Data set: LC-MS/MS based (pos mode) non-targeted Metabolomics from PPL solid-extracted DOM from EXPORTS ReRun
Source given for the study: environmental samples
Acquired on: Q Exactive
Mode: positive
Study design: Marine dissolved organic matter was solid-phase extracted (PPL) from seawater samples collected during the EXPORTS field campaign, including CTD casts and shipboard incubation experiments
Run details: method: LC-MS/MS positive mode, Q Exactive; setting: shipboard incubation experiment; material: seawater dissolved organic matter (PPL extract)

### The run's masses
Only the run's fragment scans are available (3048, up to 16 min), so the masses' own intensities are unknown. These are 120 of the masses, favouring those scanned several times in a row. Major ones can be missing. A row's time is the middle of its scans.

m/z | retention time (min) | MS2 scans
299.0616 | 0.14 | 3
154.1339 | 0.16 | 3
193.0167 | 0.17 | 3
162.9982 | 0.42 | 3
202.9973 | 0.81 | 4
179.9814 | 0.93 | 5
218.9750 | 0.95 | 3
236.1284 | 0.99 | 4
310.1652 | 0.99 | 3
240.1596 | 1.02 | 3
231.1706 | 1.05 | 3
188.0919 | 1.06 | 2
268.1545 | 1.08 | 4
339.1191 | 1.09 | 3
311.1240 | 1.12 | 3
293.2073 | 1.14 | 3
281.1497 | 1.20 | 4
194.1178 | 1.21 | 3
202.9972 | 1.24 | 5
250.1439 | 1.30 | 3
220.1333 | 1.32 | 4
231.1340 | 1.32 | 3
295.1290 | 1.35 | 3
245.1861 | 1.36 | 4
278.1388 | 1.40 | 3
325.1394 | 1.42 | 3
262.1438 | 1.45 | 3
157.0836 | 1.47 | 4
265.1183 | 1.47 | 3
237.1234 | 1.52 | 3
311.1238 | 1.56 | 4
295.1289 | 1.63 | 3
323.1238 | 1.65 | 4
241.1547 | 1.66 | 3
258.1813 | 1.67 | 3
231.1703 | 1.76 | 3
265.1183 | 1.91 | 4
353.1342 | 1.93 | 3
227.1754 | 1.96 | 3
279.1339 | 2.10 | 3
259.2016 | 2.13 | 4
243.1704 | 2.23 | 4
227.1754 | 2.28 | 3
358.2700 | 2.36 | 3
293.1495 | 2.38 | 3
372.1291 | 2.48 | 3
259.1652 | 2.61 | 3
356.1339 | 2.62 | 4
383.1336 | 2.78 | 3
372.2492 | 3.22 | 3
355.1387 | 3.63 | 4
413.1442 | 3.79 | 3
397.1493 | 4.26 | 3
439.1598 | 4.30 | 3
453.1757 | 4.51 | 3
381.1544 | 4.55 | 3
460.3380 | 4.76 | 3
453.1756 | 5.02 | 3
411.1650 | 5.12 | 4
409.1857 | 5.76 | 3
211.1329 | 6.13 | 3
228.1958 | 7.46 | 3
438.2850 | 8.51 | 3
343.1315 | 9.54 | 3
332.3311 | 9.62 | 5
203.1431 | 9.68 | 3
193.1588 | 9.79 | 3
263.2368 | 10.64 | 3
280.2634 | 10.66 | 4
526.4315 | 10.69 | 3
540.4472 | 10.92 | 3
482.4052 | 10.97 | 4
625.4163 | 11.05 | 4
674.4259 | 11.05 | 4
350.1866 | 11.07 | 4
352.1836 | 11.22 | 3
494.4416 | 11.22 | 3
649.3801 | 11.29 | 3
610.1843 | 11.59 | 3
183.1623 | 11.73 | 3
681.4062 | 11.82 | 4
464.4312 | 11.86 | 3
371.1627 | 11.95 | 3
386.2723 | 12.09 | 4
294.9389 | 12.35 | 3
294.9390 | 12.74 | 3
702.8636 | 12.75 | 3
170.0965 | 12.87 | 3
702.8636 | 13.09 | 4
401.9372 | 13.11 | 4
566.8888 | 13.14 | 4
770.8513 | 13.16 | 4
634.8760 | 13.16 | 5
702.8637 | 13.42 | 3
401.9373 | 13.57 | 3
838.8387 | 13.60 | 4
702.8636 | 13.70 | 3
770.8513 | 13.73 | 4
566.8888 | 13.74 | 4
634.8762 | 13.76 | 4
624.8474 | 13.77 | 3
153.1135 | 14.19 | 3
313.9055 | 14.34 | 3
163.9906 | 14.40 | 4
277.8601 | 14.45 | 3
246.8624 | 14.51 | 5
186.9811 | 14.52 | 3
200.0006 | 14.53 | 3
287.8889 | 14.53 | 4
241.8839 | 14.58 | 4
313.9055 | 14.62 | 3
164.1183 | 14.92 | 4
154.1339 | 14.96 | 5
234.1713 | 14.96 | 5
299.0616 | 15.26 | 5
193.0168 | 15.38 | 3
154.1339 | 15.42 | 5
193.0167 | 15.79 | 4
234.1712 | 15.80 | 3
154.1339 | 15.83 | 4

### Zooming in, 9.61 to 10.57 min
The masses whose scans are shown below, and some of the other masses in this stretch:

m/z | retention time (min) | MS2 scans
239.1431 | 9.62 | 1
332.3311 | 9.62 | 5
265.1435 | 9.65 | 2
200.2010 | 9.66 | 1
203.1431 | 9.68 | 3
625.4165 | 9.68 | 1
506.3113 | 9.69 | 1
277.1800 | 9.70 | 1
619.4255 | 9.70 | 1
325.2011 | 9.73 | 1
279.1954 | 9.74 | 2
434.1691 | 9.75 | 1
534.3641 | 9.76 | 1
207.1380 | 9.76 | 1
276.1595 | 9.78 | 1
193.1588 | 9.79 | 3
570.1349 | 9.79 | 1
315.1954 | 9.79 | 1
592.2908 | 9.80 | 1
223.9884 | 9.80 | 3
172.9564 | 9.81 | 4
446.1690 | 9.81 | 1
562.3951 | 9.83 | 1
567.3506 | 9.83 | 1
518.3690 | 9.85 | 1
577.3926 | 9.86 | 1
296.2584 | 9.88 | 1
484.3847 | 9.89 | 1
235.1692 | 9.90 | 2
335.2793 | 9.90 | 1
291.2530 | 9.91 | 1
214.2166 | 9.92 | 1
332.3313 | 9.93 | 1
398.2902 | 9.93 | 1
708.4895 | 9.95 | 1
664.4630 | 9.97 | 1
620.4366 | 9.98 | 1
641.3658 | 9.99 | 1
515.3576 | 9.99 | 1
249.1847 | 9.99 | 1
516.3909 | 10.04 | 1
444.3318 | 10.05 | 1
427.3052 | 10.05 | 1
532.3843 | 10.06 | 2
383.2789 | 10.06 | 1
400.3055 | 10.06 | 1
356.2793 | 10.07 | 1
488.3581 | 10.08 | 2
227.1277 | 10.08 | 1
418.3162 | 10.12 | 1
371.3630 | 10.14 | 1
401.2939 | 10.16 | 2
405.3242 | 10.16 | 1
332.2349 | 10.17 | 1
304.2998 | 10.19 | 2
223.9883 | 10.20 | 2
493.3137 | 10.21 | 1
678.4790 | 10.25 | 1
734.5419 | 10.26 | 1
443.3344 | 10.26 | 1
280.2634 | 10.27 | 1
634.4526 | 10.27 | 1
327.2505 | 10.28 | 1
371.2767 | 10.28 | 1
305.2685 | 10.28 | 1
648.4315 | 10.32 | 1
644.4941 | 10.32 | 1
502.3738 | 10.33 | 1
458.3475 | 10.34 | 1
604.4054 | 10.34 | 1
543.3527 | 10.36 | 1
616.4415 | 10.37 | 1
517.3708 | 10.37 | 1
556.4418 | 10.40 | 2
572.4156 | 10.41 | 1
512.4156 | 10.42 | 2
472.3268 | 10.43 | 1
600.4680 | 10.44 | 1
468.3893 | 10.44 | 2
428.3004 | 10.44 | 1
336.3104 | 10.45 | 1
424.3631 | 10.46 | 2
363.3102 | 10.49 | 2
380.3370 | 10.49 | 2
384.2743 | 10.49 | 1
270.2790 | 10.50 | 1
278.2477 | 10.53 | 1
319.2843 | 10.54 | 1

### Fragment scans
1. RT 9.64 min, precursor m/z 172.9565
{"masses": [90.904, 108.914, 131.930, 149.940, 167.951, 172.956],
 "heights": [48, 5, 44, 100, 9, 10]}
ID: Reads as inorganic or metal-containing ion.

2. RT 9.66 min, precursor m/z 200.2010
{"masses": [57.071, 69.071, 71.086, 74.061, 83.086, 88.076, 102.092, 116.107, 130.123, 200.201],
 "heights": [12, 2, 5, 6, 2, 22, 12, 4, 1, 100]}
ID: [M+H]+ of C12H25NO; probably Dodecanamide, CCCCCCCCCCCC(N)=O or a near isomer. Class: Fatty Acyls.
Peaks:
57.071 = C4H9+
69.071 = C5H9+
71.086 = C5H11+
74.061 = C3H8NO+
83.086 = C6H11+
88.076 = C4H10NO+
102.092 = C5H12NO+
116.107 = C6H14NO+
130.123 = C7H16NO+
200.201 = C12H26NO+ precursor

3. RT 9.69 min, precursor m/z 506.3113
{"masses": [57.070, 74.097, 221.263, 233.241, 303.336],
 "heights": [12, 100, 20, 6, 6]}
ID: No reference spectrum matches. Candidate ion formulas, none certain: C28H44NO7+, score 0.44. Low-mass fragments fit 74.097 C4H12N+, 57.070 C4H9+.

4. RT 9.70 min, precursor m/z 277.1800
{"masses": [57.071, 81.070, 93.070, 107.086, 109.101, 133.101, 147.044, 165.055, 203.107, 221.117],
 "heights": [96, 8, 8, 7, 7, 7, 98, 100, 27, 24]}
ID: [M+H]+ of C17H24O3; best candidate, uncertain: 3,5-Di-tert-butyl-4-hydroxycinnamic acid, (E)-, CC(C)(C)c1cc(C=CC(=O)O)cc(C(C)(C)C)c1O.
Peaks:
57.071 = C4H9+
81.070 = C6H9+
93.070 = C7H9+
107.086 = C8H11+
109.101 = C8H13+
133.101 = C10H13+
147.044 = C9H7O2+
165.055 = C9H9O3+
203.107 = C13H15O2+
Possible structures for C17H24O3 [M+H]+ (probability):
0.69 3,5-Di-tert-butyl-4-hydroxycinnamic acid, (E)-, CC(C)(C)c1cc(C=CC(=O)O)cc(C(C)(C)C)c1O
0.04 6,8-ditert-butyl-2-hydroxy-2,3-dihydrochromen-4-one, CC(C)(C)c1cc2c(c(C(C)(C)C)c1)OC(O)CC2=O
0.27 none of these

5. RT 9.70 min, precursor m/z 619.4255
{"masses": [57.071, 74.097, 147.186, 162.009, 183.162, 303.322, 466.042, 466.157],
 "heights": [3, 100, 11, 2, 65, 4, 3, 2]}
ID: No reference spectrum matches. Candidate ion formulas, none certain: C42H55N2O2+, score 0.51. The first would be C42H54N2O2 as [M+H]+. Low-mass fragments fit 74.097 C4H12N+.

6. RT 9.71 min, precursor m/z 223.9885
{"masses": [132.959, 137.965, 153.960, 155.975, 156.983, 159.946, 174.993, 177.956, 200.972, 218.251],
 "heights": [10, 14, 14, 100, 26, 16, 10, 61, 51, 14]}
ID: Reads as inorganic or metal-containing ion.

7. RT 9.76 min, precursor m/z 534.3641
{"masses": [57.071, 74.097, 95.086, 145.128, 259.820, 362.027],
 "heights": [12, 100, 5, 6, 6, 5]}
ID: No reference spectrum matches. Candidate ion formulas, none certain: C27H52NO9+, score 0.37. Low-mass fragments fit 95.086 C7H11+, 74.097 C4H12N+.

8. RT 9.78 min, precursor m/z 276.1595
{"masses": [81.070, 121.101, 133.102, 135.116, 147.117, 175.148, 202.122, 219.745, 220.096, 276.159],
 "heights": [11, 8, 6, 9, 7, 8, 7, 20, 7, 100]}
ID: Best ion formula, uncertain: C16H22NO3+.
Peaks:
81.070 = C6H9+
121.101 = C9H13+
133.102 = C10H13+
135.116 = C10H15+
147.117 = C11H15+
175.148 = C13H19+
202.122 = C13H16NO+
276.159 = C16H22NO3+ precursor

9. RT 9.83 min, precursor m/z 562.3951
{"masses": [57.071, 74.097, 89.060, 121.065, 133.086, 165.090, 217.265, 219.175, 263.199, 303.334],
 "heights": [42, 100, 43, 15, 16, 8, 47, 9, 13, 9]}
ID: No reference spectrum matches. No confident formula. Low-mass fragments fit 133.086 C6H13O3+, 121.065 C8H9O+, 89.060 C4H9O2+, 74.097 C4H12N+. Possible markers: 133.086 (polyethylene glycol unit), 89.060 (polyethylene glycol unit).

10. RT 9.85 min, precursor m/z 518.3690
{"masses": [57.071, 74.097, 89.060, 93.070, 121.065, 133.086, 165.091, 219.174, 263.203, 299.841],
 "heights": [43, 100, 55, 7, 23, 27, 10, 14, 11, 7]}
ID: Best ion formula, uncertain: C27H52NO8+. The call may need more than this one scan.
Peaks:
57.071 = C4H9+
93.070 = C7H9+
121.065 = C8H9O+
165.091 = C10H13O2+
219.174 = C15H23O+

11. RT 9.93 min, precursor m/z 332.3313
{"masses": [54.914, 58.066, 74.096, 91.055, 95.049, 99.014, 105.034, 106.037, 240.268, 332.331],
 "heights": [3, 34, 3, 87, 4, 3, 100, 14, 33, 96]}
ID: Composition C23H42N+; not identified further. Class: Benzene and substituted derivatives.
Peaks:
58.066 = C3H8N+
91.055 = C7H7+
240.268 = C16H34N+
332.331 = C23H42N+ precursor

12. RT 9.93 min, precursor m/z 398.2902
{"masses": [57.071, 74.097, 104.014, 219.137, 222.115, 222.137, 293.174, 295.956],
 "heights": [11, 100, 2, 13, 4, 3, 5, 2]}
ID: Best ion formula, uncertain: C22H40NO5+.
Peaks:
57.071 = C4H9+
74.097 = C4H12N+

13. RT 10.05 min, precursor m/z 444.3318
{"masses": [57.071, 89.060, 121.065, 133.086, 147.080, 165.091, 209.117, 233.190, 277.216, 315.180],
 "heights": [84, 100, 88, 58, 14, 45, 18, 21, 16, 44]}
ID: Likely CC(C)(C)CC(C)(C)c1ccc(OCCOCCOCCOCCOCCO)cc1 (C24H42O6, [M+NH4]+). Class: Benzene and substituted derivatives.
Peaks:
57.071 = C4H9+
121.065 = C8H9O+
147.080 = C10H11O+
165.091 = C10H13O2+
209.117 = C12H17O3+
233.190 = C16H25O+
Possible structures for C24H42O6 [M+NH4]+ (probability):
0.77 CC(C)(C)CC(C)(C)c1ccc(OCCOCCOCCOCCOCCO)cc1
0.23 none of these

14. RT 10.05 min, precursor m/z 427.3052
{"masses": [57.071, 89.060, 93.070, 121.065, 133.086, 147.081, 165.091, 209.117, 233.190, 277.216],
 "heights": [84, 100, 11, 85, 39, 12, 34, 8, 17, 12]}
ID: Elutes with scan 13, and together they fit one molecule, C24H42O6, as [M+NH4]+ there and [M+H]+ here. [M+H]+ of C24H42O6; best candidate, uncertain: CC(C)(C)CC(C)(C)c1ccc(OCCOCCOCCOCCOCCO)cc1.
Peaks:
57.071 = C4H9+
93.070 = C7H9+
121.065 = C8H9O+
147.081 = C10H11O+
165.091 = C10H13O2+
209.117 = C12H17O3+
233.190 = C16H25O+
277.216 = C18H29O2+
Possible structures for C24H42O6 [M+H]+ (probability):
0.70 CC(C)(C)CC(C)(C)c1ccc(OCCOCCOCCOCCOCCO)cc1
0.30 none of these

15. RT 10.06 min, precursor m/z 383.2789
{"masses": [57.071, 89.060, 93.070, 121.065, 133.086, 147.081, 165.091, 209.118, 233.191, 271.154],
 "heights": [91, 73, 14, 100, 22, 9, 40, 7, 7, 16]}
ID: Likely Triton X-45(n=4), CC(C)(C)CC(C)(C)c1ccc(OCCOCCOCCOCCO)cc1 (C22H38O5, [M+H]+).
Peaks:
57.071 = C4H9+
93.070 = C7H9+
121.065 = C8H9O+
147.081 = C10H11O+
165.091 = C10H13O2+
209.118 = C12H17O3+
233.191 = C16H25O+
271.154 = C14H23O5+
Possible structures for C22H38O5 [M+H]+ (probability):
0.77 Triton X-45(n=4), CC(C)(C)CC(C)(C)c1ccc(OCCOCCOCCOCCO)cc1
0.23 none of these

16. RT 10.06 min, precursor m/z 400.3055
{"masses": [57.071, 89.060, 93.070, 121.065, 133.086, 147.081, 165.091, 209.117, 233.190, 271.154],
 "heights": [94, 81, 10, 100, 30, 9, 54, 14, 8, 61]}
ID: Appears at about the same time as scan 15, and the two masses fit one molecule, C22H38O5, as [M+H]+ there and [M+NH4]+ here. Likely Triton X-45(n=4), CC(C)(C)CC(C)(C)c1ccc(OCCOCCOCCOCCO)cc1 (C22H38O5, [M+NH4]+).
Peaks:
57.071 = C4H9+
93.070 = C7H9+
121.065 = C8H9O+
147.081 = C10H11O+
165.091 = C10H13O2+
209.117 = C12H17O3+
271.154 = C14H23O5+
Possible structures for C22H38O5 [M+NH4]+ (probability):
0.79 Triton X-45(n=4), CC(C)(C)CC(C)(C)c1ccc(OCCOCCOCCOCCO)cc1
0.21 none of these

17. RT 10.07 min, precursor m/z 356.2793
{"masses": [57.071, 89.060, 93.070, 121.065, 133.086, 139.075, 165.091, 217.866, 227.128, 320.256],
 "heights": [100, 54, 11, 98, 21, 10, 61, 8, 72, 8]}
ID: Likely CC(C)(C)CC(C)(C)c1ccc(OCCOCCOCCO)cc1 (C20H34O4, [M+NH4]+). Class: Benzene and substituted derivatives.
Peaks:
57.071 = C4H9+
93.070 = C7H9+
121.065 = C8H9O+
139.075 = C8H11O2+
165.091 = C10H13O2+
227.128 = C12H19O4+
Possible structures for C20H34O4 [M+NH4]+ (probability):
0.73 CC(C)(C)CC(C)(C)c1ccc(OCCOCCOCCO)cc1
0.27 none of these

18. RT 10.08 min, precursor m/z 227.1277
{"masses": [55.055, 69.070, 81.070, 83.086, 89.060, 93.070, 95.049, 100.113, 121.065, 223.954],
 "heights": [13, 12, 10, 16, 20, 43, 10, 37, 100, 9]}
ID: [M+H]+ of C12H18O4; best candidate, uncertain: 2-[2-(2-phenoxyethoxy)ethoxy]ethanol, OCCOCCOCCOc1ccccc1.
Peaks:
55.055 = C4H7+
69.070 = C5H9+
81.070 = C6H9+
83.086 = C6H11+
89.060 = C4H9O2+
93.070 = C7H9+
95.049 = C6H7O+
121.065 = C8H9O+
Possible structures for C12H18O4 [M+H]+ (probability):
0.60 2-[2-(2-phenoxyethoxy)ethoxy]ethanol, OCCOCCOCCOc1ccccc1
0.40 none of these

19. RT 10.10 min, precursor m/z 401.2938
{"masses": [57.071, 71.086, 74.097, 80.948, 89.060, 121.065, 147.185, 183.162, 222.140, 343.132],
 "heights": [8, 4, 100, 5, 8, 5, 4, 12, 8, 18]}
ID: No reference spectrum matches. No confident formula. Low-mass fragments fit 89.060 C4H9O2+, 74.097 C4H12N+.

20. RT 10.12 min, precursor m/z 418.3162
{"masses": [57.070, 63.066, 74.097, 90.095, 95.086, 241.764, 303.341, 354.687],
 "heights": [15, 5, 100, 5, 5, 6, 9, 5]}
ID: Best ion formula, uncertain: C22H44NO6+. A better scan would help confirm this.
Peaks:
57.070 = C4H9+
74.097 = C4H12N+
95.086 = C7H11+

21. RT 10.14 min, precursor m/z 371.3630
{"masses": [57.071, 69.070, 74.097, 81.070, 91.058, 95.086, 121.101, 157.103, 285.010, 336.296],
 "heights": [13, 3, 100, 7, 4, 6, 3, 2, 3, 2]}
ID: Best ion formula, uncertain: C22H47N2O2+.
Peaks:
57.071 = C4H9+
74.097 = C4H12N+
81.070 = C6H9+
95.086 = C7H11+

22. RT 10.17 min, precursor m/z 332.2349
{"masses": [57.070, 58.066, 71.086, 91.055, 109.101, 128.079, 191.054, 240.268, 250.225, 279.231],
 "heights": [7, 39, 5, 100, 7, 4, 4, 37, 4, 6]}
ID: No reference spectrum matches. No confident formula. Low-mass fragments fit 91.055 C7H7+, 71.086 C5H11+, 57.070 C4H9+. Possible markers: 91.055 (benzyl or tropylium).

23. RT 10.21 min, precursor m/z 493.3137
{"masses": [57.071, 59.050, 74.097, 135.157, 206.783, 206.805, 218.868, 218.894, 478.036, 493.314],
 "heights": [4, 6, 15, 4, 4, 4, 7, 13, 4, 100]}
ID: Composition C26H46NaO7+; not identified further. Another ion of the same compound would help confirm this.

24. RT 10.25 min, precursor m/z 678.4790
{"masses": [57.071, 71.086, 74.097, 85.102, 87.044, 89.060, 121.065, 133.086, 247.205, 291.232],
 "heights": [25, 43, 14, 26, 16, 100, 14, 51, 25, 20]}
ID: Likely formula C35H64O11 ([M+NH4]+, ion C35H68NO11+).
Peaks:
57.071 = C4H9+
71.086 = C5H11+
85.102 = C6H13+
87.044 = C4H7O2+
89.060 = C4H9O2+
121.065 = C8H9O+
133.086 = C6H13O3+
291.232 = C19H31O2+
Possible structures for C35H64O11 [M+NH4]+ (probability):
0.29 CCCCCCCCCc1ccc(OCCOCCOCCOCCOCCOCCOCCOCCOCCOCCO)cc1
0.14 CCCCCCC(C)(C)c1ccc(OCCOCCOCCOCCOCCOCCOCCOCCOCCOCCO)cc1
0.06 CC(C)C(C)CC(C)(C)c1ccc(OCCOCCOCCOCCOCCOCCOCCOCCOCCOCCO)cc1
0.03 CC(C)CCCCCCc1ccc(OCCOCCOCCOCCOCCOCCOCCOCCOCCOCCO)cc1
0.48 none of these

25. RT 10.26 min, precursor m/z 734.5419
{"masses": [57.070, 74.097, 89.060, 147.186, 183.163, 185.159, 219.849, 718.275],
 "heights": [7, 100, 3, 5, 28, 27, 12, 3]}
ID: Best ion formula, uncertain: C36H78NO13+. The selected precursor is its M+2 isotope peak.

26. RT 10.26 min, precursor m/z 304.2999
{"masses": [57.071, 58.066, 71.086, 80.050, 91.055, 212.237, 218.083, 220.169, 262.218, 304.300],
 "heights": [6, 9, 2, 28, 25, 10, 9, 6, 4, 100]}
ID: Tentatively Benzododecinium, CCCCCCCCCCCC[N+](C)(C)Cc1ccccc1 or a related isomer (C21H38N, [M]+).
Peaks:
57.071 = C4H9+
58.066 = C3H8N+
71.086 = C5H11+
80.050 = C5H6N+
91.055 = C7H7+
212.237 = C14H30N+
304.300 = C21H38N+ precursor

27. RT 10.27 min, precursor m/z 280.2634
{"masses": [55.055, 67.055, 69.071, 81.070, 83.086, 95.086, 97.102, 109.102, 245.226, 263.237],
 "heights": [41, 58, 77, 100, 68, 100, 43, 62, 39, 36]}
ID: A weak lead: FA 18:2 amide, C18H33NO, [M+H]+.
Peaks:
55.055 = C4H7+
67.055 = C5H7+
69.071 = C5H9+
81.070 = C6H9+
83.086 = C6H11+
95.086 = C7H11+
97.102 = C7H13+
109.102 = C8H13+
245.226 = C18H29+
263.237 = C18H31O+

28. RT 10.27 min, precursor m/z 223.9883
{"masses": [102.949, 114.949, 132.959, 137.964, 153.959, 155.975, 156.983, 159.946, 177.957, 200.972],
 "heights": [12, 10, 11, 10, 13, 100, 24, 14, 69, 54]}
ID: Reads as inorganic or metal-containing ion.

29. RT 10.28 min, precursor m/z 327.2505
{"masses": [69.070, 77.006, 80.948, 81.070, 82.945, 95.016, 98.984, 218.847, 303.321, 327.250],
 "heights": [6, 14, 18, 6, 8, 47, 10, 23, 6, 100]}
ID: Composition C17H36NaO4+; not identified further. Another ion of the same compound would help confirm this.

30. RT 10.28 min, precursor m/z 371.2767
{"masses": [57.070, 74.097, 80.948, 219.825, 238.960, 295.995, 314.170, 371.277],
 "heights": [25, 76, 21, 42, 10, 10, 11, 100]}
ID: Composition C19H40NaO5+; not identified further. Another ion of the same compound would help confirm this.

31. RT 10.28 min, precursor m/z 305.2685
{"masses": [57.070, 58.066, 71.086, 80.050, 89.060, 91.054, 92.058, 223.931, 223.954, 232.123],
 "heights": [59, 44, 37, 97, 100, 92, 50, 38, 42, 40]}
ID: Best ion formula, uncertain: C17H37O4+.
Peaks:
57.070 = C4H9+
71.086 = C5H11+
91.054 = C7H7+
Possible structures for C17H36O4 [M+H]+ (probability):
0.38 2-[2-(2-undecoxyethoxy)ethoxy]ethanol, CCCCCCCCCCCOCCOCCOCCO
0.62 none of these

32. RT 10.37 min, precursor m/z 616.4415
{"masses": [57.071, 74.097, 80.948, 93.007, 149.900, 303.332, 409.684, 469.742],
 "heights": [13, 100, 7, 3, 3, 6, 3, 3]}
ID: Best ion formula, uncertain: C33H62NO9+. Another ion of the same compound would help confirm this.
Peaks:
57.071 = C4H9+
74.097 = C4H12N+

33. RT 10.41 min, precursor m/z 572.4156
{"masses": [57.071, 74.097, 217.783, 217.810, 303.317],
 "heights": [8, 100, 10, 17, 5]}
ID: Best ion formula, uncertain: C31H58NO8+. Another ion of the same compound would help confirm this.
Peaks:
57.071 = C4H9+
74.097 = C4H12N+

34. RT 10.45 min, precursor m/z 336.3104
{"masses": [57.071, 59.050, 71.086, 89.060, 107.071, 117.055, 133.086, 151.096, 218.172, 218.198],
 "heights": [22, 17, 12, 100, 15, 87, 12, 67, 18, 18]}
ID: Tentatively Triethylene Glycol Monododecyl Ether, CCCCCCCCCCCCOCCOCCOCCO or a related isomer (C18H38O4, [M+NH4]+). Class: Organooxygen compounds.
Peaks:
57.071 = C4H9+
59.050 = C3H7O+
71.086 = C5H11+
107.071 = C4H11O3+
117.055 = C5H9O3+
151.096 = C6H15O4+

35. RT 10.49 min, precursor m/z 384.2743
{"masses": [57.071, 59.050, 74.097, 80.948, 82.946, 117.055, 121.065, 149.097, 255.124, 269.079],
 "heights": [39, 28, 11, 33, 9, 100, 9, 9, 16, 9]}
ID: Likely formula C21H34O5 ([M+NH4]+, ion C21H38NO5+). A better scan would help confirm this.
Peaks:
57.071 = C4H9+
59.050 = C3H7O+
117.055 = C5H9O3+
121.065 = C8H9O+
149.097 = C10H13O+
255.124 = C13H19O5+

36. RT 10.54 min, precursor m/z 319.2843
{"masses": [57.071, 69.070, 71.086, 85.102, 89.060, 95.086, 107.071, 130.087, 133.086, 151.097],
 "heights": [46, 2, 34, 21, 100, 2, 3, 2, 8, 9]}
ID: Elutes with scan 34, and together they fit one molecule, C18H38O4, as [M+NH4]+ there and [M+H]+ here. C18H38O4, seen as [M+H]+. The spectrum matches Triethylene Glycol Monododecyl Ether, CCCCCCCCCCCCOCCOCCOCCO (MSI level 2). The spectrum does not place double bonds or branches.
Peaks:
57.071 = C4H9+
71.086 = C5H11+
85.102 = C6H13+
107.071 = C4H11O3+
151.097 = C6H15O4+

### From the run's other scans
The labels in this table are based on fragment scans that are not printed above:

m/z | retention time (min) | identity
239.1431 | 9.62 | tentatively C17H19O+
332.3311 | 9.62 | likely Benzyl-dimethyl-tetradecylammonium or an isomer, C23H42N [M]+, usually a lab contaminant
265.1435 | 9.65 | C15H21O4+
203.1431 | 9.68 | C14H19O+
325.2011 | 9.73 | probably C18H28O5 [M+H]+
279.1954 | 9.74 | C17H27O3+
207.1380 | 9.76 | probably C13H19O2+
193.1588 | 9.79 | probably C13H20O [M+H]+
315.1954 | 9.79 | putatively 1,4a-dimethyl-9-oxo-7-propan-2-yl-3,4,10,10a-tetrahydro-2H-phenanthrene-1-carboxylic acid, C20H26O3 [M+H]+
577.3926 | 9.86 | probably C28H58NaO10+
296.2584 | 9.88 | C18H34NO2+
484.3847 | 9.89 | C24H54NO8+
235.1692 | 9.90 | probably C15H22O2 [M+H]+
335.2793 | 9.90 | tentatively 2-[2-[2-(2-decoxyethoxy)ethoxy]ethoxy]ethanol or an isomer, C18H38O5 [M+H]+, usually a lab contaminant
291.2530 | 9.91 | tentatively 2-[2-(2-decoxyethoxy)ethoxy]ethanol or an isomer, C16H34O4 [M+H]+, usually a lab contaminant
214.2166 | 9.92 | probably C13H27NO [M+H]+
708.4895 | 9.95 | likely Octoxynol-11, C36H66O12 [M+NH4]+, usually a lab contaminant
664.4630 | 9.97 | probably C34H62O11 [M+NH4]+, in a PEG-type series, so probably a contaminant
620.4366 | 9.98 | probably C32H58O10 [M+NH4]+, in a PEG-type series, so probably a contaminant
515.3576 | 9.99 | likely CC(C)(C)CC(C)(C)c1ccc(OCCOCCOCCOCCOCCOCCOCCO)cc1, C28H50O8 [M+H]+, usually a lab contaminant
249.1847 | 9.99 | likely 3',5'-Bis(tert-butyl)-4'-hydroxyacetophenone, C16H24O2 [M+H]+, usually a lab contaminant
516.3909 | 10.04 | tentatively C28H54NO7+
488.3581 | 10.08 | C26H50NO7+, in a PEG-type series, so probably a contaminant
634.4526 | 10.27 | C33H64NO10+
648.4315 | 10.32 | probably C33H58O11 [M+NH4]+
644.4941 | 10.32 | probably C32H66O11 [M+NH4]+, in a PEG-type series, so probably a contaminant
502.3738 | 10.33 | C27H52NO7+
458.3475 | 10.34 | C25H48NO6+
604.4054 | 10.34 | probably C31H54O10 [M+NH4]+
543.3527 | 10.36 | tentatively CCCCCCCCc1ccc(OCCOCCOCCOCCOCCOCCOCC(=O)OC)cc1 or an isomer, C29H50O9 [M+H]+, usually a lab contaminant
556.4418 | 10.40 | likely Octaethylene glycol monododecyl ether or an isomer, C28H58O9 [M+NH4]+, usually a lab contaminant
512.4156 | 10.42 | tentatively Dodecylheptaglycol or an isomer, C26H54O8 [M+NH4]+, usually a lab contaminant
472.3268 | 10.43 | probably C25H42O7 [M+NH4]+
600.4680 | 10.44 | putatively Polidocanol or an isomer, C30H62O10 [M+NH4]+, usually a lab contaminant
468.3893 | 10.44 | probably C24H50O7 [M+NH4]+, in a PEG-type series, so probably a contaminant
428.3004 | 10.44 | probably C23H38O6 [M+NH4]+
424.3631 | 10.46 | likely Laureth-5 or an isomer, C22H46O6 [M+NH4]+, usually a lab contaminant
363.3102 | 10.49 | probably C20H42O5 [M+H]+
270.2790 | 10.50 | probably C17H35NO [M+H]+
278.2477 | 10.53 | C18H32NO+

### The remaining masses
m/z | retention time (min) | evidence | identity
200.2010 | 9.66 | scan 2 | likely Dodecanamide or an isomer, C12H25NO [M+H]+, usually a lab contaminant
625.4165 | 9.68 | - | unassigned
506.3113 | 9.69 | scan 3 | unassigned
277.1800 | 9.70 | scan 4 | tentatively 3,5-Di-tert-butyl-4-hydroxycinnamic acid, (E)-, C17H24O3 [M+H]+, usually a lab contaminant
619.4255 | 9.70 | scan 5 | unassigned
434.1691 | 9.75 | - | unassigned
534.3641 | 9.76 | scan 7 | unassigned
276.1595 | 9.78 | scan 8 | tentatively C16H22NO3+
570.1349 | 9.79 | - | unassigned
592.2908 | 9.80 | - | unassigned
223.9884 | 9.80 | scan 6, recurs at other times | probably an inorganic or metal-containing ion (perhaps background, or a peak's tail)
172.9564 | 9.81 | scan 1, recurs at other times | probably an inorganic or metal-containing ion (perhaps background, or a peak's tail)
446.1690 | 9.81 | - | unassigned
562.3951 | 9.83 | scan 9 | unassigned
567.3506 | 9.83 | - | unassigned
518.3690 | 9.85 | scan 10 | tentatively C27H52NO8+
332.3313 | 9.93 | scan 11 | C23H42N+
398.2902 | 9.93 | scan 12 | tentatively C22H40NO5+
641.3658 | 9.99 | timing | probably [M+K]+ of the molecule that gives 620.4366 (C32H58O10), in a PEG-type series, so probably a contaminant
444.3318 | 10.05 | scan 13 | likely CC(C)(C)CC(C)(C)c1ccc(OCCOCCOCCOCCOCCO)cc1, C24H42O6 [M+NH4]+, usually a lab contaminant
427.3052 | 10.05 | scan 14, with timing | probably [M+H]+ of the molecule that gives 444.3318 (likely CC(C)(C)CC(C)(C)c1ccc(OCCOCCOCCOCCOCCO)cc1), usually a lab contaminant
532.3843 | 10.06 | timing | probably [M+NH4]+ of the molecule that gives 515.3576 (C28H50O8), usually a lab contaminant
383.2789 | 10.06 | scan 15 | likely Triton X-45(n=4), C22H38O5 [M+H]+, usually a lab contaminant
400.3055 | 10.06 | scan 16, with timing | probably [M+NH4]+ of the molecule that gives 383.2789 (likely Triton X-45(n=4)), usually a lab contaminant
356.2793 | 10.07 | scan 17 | likely CC(C)(C)CC(C)(C)c1ccc(OCCOCCOCCO)cc1, C20H34O4 [M+NH4]+, usually a lab contaminant
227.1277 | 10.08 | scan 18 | tentatively 2-[2-(2-phenoxyethoxy)ethoxy]ethanol, C12H18O4 [M+H]+, usually a lab contaminant
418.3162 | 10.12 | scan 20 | tentatively C22H44NO6+
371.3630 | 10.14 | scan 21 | tentatively C22H47N2O2+
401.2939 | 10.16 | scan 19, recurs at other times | unassigned (perhaps background, or a peak's tail)
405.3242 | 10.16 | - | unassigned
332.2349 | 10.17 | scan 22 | unassigned
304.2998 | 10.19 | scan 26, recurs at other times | tentatively Benzododecinium or an isomer, C21H38N [M]+, usually a lab contaminant (perhaps background, or a peak's tail)
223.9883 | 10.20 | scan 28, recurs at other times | probably an inorganic or metal-containing ion (perhaps background, or a peak's tail)
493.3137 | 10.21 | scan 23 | probably C26H46NaO7+
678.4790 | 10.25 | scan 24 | probably C35H64O11 [M+NH4]+
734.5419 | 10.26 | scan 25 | perhaps an isotope peak of C36H78NO13+
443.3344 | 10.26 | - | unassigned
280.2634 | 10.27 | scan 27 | tentatively FA 18:2 amide, C18H33NO [M+H]+
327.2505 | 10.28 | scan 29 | probably C17H36NaO4+
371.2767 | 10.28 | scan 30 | probably C19H40NaO5+
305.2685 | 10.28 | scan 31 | tentatively C17H37O4+
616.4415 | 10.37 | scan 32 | tentatively C33H62NO9+
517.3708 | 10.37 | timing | probably [M+Na]+ of the molecule that gives 512.4156 (tentatively Dodecylheptaglycol or an isomer), usually a lab contaminant
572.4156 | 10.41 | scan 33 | tentatively C31H58NO8+
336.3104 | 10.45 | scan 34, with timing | probably [M+NH4]+ of the molecule that gives 319.2843 (putatively Triethylene Glycol Monododecyl Ether or an isomer), usually a lab contaminant
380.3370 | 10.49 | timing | probably [M+NH4]+ of the molecule that gives 363.3102 (C20H42O5)
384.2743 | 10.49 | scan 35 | probably C21H34O5 [M+NH4]+
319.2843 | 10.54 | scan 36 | putatively Triethylene Glycol Monododecyl Ether or an isomer, C18H38O4 [M+H]+, usually a lab contaminant

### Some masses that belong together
- At 9.98 min, 2 masses probably come from one molecule, C32H58O10, in a PEG-type series, so probably a contaminant: 620.4366 [M+NH4]+ and 641.3658 [M+K]+.
- At 9.99 min, 2 masses probably come from one molecule, likely CC(C)(C)CC(C)(C)c1ccc(OCCOCCOCCOCCOCCOCCOCCO)cc1 (C28H50O8), usually a lab contaminant: 515.3576 [M+H]+ and 532.3843 [M+NH4]+.
- At 10.05 min, 2 masses probably come from one molecule, likely CC(C)(C)CC(C)(C)c1ccc(OCCOCCOCCOCCOCCO)cc1 (C24H42O6), usually a lab contaminant: 444.3318 [M+NH4]+ and 427.3052 [M+H]+.
- At 10.06 min, 2 masses probably come from one molecule, likely Triton X-45(n=4) (C22H38O5), usually a lab contaminant: 383.2789 [M+H]+ and 400.3055 [M+NH4]+.
- At 10.42 min, 2 masses probably come from one molecule, tentatively Dodecylheptaglycol or an isomer (C26H54O8), usually a lab contaminant: 512.4156 [M+NH4]+ and 517.3708 [M+Na]+.
- At 10.49 min, 2 masses probably come from one molecule, C20H42O5: 363.3102 [M+H]+ and 380.3370 [M+NH4]+.
- At 10.54 min, 2 masses probably come from one molecule, putatively Triethylene Glycol Monododecyl Ether or an isomer (C18H38O4), usually a lab contaminant: 319.2843 [M+H]+ and 336.3104 [M+NH4]+.